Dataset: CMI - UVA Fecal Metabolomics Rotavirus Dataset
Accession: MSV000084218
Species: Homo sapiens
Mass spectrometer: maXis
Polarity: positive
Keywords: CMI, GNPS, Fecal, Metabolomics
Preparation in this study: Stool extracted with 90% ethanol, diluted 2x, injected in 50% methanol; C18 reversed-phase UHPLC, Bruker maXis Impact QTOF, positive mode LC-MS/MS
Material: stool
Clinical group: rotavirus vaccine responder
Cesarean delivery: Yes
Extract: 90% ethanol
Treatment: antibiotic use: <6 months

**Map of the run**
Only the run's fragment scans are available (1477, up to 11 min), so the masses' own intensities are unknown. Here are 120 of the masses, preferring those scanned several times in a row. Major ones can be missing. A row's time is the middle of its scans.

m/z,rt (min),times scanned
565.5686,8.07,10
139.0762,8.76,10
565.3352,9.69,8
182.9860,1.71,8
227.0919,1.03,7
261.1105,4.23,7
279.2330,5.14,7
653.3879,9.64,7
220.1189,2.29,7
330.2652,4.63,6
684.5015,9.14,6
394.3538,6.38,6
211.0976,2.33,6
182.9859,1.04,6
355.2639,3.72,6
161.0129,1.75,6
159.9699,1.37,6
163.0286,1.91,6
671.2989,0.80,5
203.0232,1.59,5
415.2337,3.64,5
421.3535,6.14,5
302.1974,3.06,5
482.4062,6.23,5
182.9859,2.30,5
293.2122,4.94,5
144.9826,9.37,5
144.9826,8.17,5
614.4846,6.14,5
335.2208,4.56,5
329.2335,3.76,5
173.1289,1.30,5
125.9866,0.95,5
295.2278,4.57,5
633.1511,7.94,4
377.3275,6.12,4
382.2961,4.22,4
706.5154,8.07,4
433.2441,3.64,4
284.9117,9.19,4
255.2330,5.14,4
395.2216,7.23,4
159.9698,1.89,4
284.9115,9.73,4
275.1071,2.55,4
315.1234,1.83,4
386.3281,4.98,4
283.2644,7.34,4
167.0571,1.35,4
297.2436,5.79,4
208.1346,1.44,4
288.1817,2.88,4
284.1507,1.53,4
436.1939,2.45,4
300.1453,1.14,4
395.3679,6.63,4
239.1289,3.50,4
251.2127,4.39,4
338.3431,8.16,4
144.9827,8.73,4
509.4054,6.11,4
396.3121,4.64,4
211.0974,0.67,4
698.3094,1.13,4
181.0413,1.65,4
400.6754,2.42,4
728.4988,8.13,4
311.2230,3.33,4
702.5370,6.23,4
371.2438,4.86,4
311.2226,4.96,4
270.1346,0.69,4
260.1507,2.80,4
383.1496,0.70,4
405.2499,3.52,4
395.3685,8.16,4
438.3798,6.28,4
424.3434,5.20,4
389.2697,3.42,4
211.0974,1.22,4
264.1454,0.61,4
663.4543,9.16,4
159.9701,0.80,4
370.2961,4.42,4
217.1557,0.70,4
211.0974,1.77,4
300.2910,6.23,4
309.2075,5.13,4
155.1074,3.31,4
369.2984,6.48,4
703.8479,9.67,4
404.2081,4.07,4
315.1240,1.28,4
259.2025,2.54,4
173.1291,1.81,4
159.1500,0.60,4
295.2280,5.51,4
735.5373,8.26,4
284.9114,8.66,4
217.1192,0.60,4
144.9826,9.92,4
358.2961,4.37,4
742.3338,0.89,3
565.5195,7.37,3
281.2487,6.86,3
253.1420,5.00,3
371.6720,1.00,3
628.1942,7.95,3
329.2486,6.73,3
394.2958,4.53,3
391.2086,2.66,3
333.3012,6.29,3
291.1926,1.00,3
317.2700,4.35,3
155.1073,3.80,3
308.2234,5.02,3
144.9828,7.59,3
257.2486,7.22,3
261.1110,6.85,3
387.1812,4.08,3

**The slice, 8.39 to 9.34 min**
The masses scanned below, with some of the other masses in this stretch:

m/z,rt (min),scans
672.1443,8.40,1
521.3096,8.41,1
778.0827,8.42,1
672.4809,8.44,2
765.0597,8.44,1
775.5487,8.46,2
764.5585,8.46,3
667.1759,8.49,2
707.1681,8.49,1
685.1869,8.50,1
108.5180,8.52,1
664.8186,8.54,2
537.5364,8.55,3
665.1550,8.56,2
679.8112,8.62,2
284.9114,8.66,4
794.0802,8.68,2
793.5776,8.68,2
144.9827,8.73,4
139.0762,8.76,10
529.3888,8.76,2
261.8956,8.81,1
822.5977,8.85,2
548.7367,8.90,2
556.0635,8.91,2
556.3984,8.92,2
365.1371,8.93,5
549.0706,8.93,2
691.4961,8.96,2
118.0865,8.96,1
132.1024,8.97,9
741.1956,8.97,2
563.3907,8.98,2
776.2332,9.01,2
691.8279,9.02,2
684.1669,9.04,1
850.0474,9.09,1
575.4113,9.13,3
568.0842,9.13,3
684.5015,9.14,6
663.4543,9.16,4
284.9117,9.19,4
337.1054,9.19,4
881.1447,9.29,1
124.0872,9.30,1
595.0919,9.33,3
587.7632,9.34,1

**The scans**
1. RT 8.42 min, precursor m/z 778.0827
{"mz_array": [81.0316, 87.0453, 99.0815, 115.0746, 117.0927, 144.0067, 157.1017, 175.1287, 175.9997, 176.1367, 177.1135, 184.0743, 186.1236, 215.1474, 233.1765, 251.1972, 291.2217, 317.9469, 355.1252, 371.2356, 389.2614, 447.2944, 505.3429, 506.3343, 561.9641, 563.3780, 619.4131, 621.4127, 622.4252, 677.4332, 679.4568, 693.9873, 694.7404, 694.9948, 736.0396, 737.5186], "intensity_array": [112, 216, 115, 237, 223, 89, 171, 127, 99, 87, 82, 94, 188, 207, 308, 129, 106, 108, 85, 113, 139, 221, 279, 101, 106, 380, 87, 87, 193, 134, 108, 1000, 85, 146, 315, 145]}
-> Small ions: 157.1017 C12H13+. No confident formula. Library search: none.

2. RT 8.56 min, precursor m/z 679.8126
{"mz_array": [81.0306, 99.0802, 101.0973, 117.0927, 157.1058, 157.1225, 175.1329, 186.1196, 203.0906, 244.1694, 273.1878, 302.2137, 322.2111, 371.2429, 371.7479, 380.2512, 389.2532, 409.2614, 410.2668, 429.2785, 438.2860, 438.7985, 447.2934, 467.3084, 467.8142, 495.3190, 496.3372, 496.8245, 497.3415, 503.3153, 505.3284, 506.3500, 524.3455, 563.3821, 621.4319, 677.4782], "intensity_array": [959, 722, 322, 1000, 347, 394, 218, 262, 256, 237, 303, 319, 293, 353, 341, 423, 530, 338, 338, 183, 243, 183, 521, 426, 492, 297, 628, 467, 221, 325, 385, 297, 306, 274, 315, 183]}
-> Small ions: 157.1225 C9H17O2+, 99.0802 C6H11O+. No confident formula. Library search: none.

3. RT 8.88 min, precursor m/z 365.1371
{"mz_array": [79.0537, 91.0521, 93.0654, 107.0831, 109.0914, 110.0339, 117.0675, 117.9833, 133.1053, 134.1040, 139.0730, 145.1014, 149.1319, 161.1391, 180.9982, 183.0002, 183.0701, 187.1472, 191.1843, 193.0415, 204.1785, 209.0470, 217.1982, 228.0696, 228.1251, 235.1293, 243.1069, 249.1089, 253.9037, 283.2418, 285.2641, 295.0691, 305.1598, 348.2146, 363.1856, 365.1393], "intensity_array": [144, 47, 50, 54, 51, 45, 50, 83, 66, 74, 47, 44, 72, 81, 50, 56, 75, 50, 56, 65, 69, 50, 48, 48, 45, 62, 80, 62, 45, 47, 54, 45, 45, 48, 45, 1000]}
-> The ion at 183.0701 would be the monomer if this is a proton-bound dimer. Small ions: 145.1014 C11H13+. No confident formula. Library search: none.

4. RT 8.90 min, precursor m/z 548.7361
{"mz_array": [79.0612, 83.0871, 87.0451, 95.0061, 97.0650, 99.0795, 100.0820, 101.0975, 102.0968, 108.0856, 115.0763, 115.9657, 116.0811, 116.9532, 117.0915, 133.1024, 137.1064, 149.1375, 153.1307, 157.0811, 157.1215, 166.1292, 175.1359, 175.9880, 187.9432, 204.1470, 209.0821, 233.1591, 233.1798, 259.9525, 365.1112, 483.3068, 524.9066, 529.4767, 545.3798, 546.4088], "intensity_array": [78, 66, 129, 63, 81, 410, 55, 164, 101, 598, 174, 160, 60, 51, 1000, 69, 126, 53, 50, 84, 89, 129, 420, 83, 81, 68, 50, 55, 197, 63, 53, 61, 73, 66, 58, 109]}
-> Small ions: 117.0915 C6H13O2+, 97.0650 C6H9O+. No confident formula. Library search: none.

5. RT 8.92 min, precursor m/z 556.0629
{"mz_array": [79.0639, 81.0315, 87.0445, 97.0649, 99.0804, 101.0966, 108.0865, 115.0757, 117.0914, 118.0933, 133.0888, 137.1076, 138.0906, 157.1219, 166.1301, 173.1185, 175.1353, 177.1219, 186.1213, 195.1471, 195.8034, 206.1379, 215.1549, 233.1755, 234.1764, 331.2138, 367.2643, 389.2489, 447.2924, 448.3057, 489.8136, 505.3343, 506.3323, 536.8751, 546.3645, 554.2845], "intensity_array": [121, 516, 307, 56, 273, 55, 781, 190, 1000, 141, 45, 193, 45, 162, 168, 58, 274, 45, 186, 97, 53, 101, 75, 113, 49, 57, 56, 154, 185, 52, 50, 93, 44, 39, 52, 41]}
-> Small ions: 137.1076 C8H13N2+, 117.0914 C6H13O2+, 115.0757 C6H11O2+, 101.0966 C6H13O+, 99.0804 C6H11O+, 97.0649 C6H9O+, 87.0445 C4H7O2+. No confident formula. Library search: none.

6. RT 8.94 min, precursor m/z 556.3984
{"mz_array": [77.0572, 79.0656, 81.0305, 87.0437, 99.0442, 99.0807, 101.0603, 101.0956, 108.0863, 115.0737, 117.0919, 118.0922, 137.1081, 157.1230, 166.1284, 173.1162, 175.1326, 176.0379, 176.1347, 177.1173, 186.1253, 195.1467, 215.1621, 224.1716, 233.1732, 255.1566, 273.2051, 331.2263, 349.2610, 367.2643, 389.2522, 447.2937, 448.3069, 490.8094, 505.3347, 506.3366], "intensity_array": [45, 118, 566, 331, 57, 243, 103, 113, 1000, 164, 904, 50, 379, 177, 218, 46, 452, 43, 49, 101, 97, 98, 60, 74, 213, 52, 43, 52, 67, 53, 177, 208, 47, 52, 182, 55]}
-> Small ions: 157.1230 C9H17O2+, 137.1081 C8H13N2+, 101.0603 C5H9O2+, 99.0807 C6H11O+, 99.0442 C5H7O2+, 87.0437 C4H7O2+. No confident formula. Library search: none.

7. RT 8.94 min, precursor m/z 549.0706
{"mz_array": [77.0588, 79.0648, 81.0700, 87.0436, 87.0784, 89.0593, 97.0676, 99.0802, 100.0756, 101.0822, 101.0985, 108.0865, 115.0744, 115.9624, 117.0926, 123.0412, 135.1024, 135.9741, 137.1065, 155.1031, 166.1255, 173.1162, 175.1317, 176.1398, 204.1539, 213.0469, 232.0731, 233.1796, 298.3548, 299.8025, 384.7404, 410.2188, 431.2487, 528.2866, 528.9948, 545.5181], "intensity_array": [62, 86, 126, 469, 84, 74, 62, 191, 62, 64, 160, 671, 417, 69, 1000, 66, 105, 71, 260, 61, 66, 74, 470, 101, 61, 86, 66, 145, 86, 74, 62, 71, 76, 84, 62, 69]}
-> Small ions: 135.1024 C6H15O3+, 101.0822 C3H9N4+, 100.0756 C5H10NO+, 99.0802 C6H11O+, 89.0593 C4H9O2+, 81.0700 C6H9+. No confident formula. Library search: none.

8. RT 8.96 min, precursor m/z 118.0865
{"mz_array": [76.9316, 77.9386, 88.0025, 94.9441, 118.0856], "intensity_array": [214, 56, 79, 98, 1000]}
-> Ion formula probably C5H12NO2+.

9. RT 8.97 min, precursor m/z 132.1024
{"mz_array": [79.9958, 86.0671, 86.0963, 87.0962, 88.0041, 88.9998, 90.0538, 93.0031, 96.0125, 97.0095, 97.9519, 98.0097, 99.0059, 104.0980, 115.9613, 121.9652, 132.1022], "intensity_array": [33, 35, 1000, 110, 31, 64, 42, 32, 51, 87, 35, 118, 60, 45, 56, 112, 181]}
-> Ion C6H14NO2+, likely [M+H]+ of C6H13NO2; structure open. Class: Carboxylic acids and derivatives. A better scan would help confirm this.
Fragment ions: m/z 86.0963 C5H12N+; m/z 132.1022 C6H14NO2+ precursor
Candidates for C6H13NO2 [M+H]+, with the chance of each: Leucine, CC(C)CC(N)C(=O)O, p=47%; Isoleucine, CCC(C)C(N)C(=O)O, p=6%; not listed, p=47%

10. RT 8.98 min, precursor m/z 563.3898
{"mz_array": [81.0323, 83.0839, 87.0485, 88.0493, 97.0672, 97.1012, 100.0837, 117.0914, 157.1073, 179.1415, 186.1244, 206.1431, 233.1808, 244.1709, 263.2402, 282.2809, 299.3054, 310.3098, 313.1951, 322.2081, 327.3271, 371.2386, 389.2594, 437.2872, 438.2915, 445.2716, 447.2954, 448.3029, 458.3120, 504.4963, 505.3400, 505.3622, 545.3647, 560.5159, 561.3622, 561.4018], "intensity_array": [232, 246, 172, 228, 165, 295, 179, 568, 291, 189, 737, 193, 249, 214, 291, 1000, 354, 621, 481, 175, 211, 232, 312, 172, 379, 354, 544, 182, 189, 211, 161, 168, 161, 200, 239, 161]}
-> Small ions: 117.0914 C6H13O2+, 97.1012 C7H13+. No confident formula. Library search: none.

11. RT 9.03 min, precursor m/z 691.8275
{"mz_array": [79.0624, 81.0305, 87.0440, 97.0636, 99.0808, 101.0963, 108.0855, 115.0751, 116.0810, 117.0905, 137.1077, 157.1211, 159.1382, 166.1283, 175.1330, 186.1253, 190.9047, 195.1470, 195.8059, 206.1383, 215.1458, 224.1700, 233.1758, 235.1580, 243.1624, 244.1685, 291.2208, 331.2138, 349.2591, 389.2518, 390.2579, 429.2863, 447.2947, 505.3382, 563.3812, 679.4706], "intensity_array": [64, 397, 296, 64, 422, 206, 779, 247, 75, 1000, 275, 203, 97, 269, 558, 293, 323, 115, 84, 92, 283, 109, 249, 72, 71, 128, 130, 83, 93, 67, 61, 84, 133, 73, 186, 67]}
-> Small ions: 159.1382 C9H19O2+, 137.1077 C8H13N2+, 101.0963 C6H13O+, 99.0808 C6H11O+, 87.0440 C4H7O2+. No confident formula. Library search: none.

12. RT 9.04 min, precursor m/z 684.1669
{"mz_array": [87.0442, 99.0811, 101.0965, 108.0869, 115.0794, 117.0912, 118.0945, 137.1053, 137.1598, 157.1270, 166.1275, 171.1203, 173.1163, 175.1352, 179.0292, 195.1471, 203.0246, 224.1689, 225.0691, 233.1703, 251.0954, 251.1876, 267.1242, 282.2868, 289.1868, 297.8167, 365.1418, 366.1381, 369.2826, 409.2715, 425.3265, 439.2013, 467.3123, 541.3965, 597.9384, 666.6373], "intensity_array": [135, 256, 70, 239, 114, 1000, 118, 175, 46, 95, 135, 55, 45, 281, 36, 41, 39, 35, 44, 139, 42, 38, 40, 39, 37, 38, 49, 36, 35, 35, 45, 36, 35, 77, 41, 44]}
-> Small ions: 117.0912 C6H13O2+, 101.0965 C6H13O+, 99.0811 C6H11O+, 87.0442 C4H7O2+. No confident formula. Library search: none.

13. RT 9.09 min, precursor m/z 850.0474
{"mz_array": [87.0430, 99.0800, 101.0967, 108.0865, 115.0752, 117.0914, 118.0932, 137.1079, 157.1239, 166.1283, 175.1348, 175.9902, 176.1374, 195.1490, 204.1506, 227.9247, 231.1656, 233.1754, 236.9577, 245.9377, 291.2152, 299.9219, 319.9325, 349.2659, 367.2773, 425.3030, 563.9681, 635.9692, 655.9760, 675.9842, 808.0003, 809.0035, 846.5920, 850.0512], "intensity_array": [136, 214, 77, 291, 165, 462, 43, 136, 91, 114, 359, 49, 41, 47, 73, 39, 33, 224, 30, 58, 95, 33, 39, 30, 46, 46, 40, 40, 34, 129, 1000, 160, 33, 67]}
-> Losses from the precursor: C3H6 to 808.0003. Small ions: 137.1079 C8H13N2+, 117.0914 C6H13O2+, 115.0752 C6H11O2+, 101.0967 C6H13O+. No confident formula. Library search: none.

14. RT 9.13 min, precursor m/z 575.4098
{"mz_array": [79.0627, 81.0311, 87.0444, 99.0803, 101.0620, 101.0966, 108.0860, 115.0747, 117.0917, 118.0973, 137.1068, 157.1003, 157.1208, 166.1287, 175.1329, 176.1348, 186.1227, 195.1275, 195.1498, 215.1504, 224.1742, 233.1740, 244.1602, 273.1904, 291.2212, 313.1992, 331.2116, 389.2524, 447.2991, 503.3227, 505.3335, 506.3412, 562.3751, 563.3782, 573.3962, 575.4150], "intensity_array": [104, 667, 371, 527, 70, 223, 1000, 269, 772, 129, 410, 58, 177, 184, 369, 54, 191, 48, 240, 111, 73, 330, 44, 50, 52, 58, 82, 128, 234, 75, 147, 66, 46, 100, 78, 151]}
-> Small ions: 117.0917 C6H13O2+, 101.0966 C6H13O+, 99.0803 C6H11O+, 87.0444 C4H7O2+. No confident formula. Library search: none.

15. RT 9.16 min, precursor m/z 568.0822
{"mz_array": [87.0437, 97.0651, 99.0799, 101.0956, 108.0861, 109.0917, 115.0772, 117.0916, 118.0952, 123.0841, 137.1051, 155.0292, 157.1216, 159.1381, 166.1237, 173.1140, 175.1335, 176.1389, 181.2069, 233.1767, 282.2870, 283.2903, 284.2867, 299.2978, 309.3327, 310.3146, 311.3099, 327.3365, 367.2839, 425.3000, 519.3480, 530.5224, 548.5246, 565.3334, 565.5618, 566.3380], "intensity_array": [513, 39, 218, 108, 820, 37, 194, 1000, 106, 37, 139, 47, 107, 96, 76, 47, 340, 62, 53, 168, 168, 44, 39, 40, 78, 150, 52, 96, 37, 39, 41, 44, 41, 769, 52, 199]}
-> Small ions: 159.1381 C9H19O2+, 117.0916 C6H13O2+, 87.0437 C4H7O2+. No confident formula. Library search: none.

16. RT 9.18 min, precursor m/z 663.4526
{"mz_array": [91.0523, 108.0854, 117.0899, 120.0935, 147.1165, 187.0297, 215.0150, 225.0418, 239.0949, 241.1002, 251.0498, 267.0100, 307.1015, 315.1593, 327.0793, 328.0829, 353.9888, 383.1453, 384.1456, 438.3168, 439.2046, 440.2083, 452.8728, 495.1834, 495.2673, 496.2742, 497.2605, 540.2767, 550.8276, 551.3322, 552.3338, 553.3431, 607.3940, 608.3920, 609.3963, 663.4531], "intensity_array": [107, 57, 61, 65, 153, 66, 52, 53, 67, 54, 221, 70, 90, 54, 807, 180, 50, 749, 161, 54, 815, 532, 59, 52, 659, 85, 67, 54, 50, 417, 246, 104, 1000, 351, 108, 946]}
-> [M+H]+ of C42H63O4P, probably Tris(2,4-di-tert-butylphenyl)phosphate, CC(C)(C)c1ccc(OP(=O)(Oc2ccc(C(C)(C)C)cc2C(C)(C)C)Oc2ccc(C(C)(C)C)cc2C(C)(C)C)c(C(C)(C)C)c1.
Fragment ions: m/z 147.1165 C11H15+; m/z 241.1002 C12H18O3P+; m/z 327.0793 C18H16O4P+; m/z 439.2046 C26H32O4P+; m/z 495.2673 C30H40O4P+; m/z 607.3940 C38H56O4P+; m/z 663.4531 C42H64O4P+ precursor
Candidates for C42H63O4P [M+H]+, with the chance of each: Tris(2,4-di-tert-butylphenyl)phosphate, CC(C)(C)c1ccc(OP(=O)(Oc2ccc(C(C)(C)C)cc2C(C)(C)C)Oc2ccc(C(C)(C)C)cc2C(C)(C)C)c(C(C)(C)C)c1, p=81%; not listed, p=19%

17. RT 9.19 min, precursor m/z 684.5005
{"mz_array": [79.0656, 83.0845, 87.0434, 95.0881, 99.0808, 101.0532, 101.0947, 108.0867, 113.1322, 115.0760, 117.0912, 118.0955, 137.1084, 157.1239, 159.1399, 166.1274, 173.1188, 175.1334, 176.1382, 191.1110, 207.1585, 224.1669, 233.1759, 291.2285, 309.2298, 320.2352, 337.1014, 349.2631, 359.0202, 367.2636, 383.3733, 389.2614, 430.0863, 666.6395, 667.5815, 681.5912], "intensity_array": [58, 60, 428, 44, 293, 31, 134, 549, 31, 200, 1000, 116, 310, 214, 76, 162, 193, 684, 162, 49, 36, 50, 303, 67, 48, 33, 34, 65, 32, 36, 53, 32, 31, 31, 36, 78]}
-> Small ions: 117.0912 C6H13O2+, 115.0760 C6H11O2+, 99.0808 C6H11O+. No confident formula. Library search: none.

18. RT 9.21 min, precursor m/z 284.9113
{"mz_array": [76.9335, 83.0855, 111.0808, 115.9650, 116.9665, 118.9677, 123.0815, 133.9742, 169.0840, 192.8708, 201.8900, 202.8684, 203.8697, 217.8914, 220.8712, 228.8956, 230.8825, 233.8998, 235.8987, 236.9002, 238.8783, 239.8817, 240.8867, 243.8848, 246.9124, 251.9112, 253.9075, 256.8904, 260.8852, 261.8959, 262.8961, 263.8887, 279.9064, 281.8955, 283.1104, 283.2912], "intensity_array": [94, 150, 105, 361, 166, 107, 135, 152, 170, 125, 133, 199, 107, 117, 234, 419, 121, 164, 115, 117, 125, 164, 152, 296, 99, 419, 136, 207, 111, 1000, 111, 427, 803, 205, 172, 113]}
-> Likely inorganic or metal-containing ion.

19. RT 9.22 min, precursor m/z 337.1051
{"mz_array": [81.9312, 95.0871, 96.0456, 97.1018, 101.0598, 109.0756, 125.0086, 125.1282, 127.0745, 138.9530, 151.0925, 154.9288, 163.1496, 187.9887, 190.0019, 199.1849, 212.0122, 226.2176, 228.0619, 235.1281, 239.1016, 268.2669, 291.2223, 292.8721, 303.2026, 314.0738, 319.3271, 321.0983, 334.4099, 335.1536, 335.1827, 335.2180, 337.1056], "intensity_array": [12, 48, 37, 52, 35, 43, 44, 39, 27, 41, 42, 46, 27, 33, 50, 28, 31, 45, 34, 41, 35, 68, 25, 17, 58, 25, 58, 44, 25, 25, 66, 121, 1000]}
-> Ion formula probably C18H18NaO5+. A better scan would help confirm this.

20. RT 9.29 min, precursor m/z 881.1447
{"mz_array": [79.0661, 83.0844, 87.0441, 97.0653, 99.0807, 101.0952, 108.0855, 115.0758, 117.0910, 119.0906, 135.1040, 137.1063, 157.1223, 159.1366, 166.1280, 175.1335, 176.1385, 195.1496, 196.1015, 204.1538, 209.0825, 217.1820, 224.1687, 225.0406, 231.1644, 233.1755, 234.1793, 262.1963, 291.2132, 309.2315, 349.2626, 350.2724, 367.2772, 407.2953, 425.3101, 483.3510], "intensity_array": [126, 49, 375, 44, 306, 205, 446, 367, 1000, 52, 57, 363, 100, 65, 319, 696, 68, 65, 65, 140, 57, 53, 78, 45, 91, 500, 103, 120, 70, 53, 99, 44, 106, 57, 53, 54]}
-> Small ions: 157.1223 C9H17O2+, 117.0910 C6H13O2+, 115.0758 C6H11O2+, 99.0807 C6H11O+, 87.0441 C4H7O2+. No confident formula. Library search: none.

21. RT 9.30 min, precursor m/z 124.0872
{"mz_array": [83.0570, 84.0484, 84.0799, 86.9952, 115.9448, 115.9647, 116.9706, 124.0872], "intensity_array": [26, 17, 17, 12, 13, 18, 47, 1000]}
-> The ion is C6H10N3+. A better scan would help confirm this.

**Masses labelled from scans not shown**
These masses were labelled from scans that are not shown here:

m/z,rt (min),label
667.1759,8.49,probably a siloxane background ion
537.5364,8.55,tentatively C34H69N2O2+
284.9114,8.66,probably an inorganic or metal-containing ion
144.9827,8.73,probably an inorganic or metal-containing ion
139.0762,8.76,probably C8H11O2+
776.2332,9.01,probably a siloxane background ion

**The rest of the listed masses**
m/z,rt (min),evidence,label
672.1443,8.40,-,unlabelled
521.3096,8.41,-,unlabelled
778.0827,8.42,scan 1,unlabelled
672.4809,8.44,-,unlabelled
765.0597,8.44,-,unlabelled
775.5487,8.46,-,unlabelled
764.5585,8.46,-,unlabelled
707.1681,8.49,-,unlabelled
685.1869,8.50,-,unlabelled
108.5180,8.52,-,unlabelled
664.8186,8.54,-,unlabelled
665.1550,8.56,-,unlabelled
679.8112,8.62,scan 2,unlabelled
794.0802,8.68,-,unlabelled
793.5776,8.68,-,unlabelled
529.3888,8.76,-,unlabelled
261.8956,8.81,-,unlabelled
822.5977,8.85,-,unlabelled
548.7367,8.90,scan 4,unlabelled
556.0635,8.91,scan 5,unlabelled
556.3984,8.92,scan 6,unlabelled
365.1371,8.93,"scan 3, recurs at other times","unlabelled (perhaps background, or a peak's tail)"
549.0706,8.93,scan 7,unlabelled
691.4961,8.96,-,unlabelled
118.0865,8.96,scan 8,tentatively C5H12NO2+
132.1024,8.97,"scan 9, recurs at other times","probably C6H13NO2 [M+H]+ (perhaps background, or a peak's tail)"
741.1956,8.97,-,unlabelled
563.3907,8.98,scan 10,unlabelled
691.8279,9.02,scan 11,unlabelled
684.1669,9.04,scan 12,unlabelled
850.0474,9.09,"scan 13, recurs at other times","unlabelled (perhaps background, or a peak's tail)"
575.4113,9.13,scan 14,unlabelled
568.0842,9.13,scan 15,unlabelled
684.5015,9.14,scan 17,unlabelled
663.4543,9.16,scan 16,"likely Tris(2,4-di-tert-butylphenyl)phosphate, C42H63O4P [M+H]+, usually a lab contaminant"
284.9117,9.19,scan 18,probably an inorganic or metal-containing ion
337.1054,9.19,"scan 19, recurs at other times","tentatively C18H18NaO5+ (perhaps background, or a peak's tail)"
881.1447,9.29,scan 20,unlabelled
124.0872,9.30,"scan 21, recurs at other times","probably C6H10N3+ (perhaps background, or a peak's tail)"
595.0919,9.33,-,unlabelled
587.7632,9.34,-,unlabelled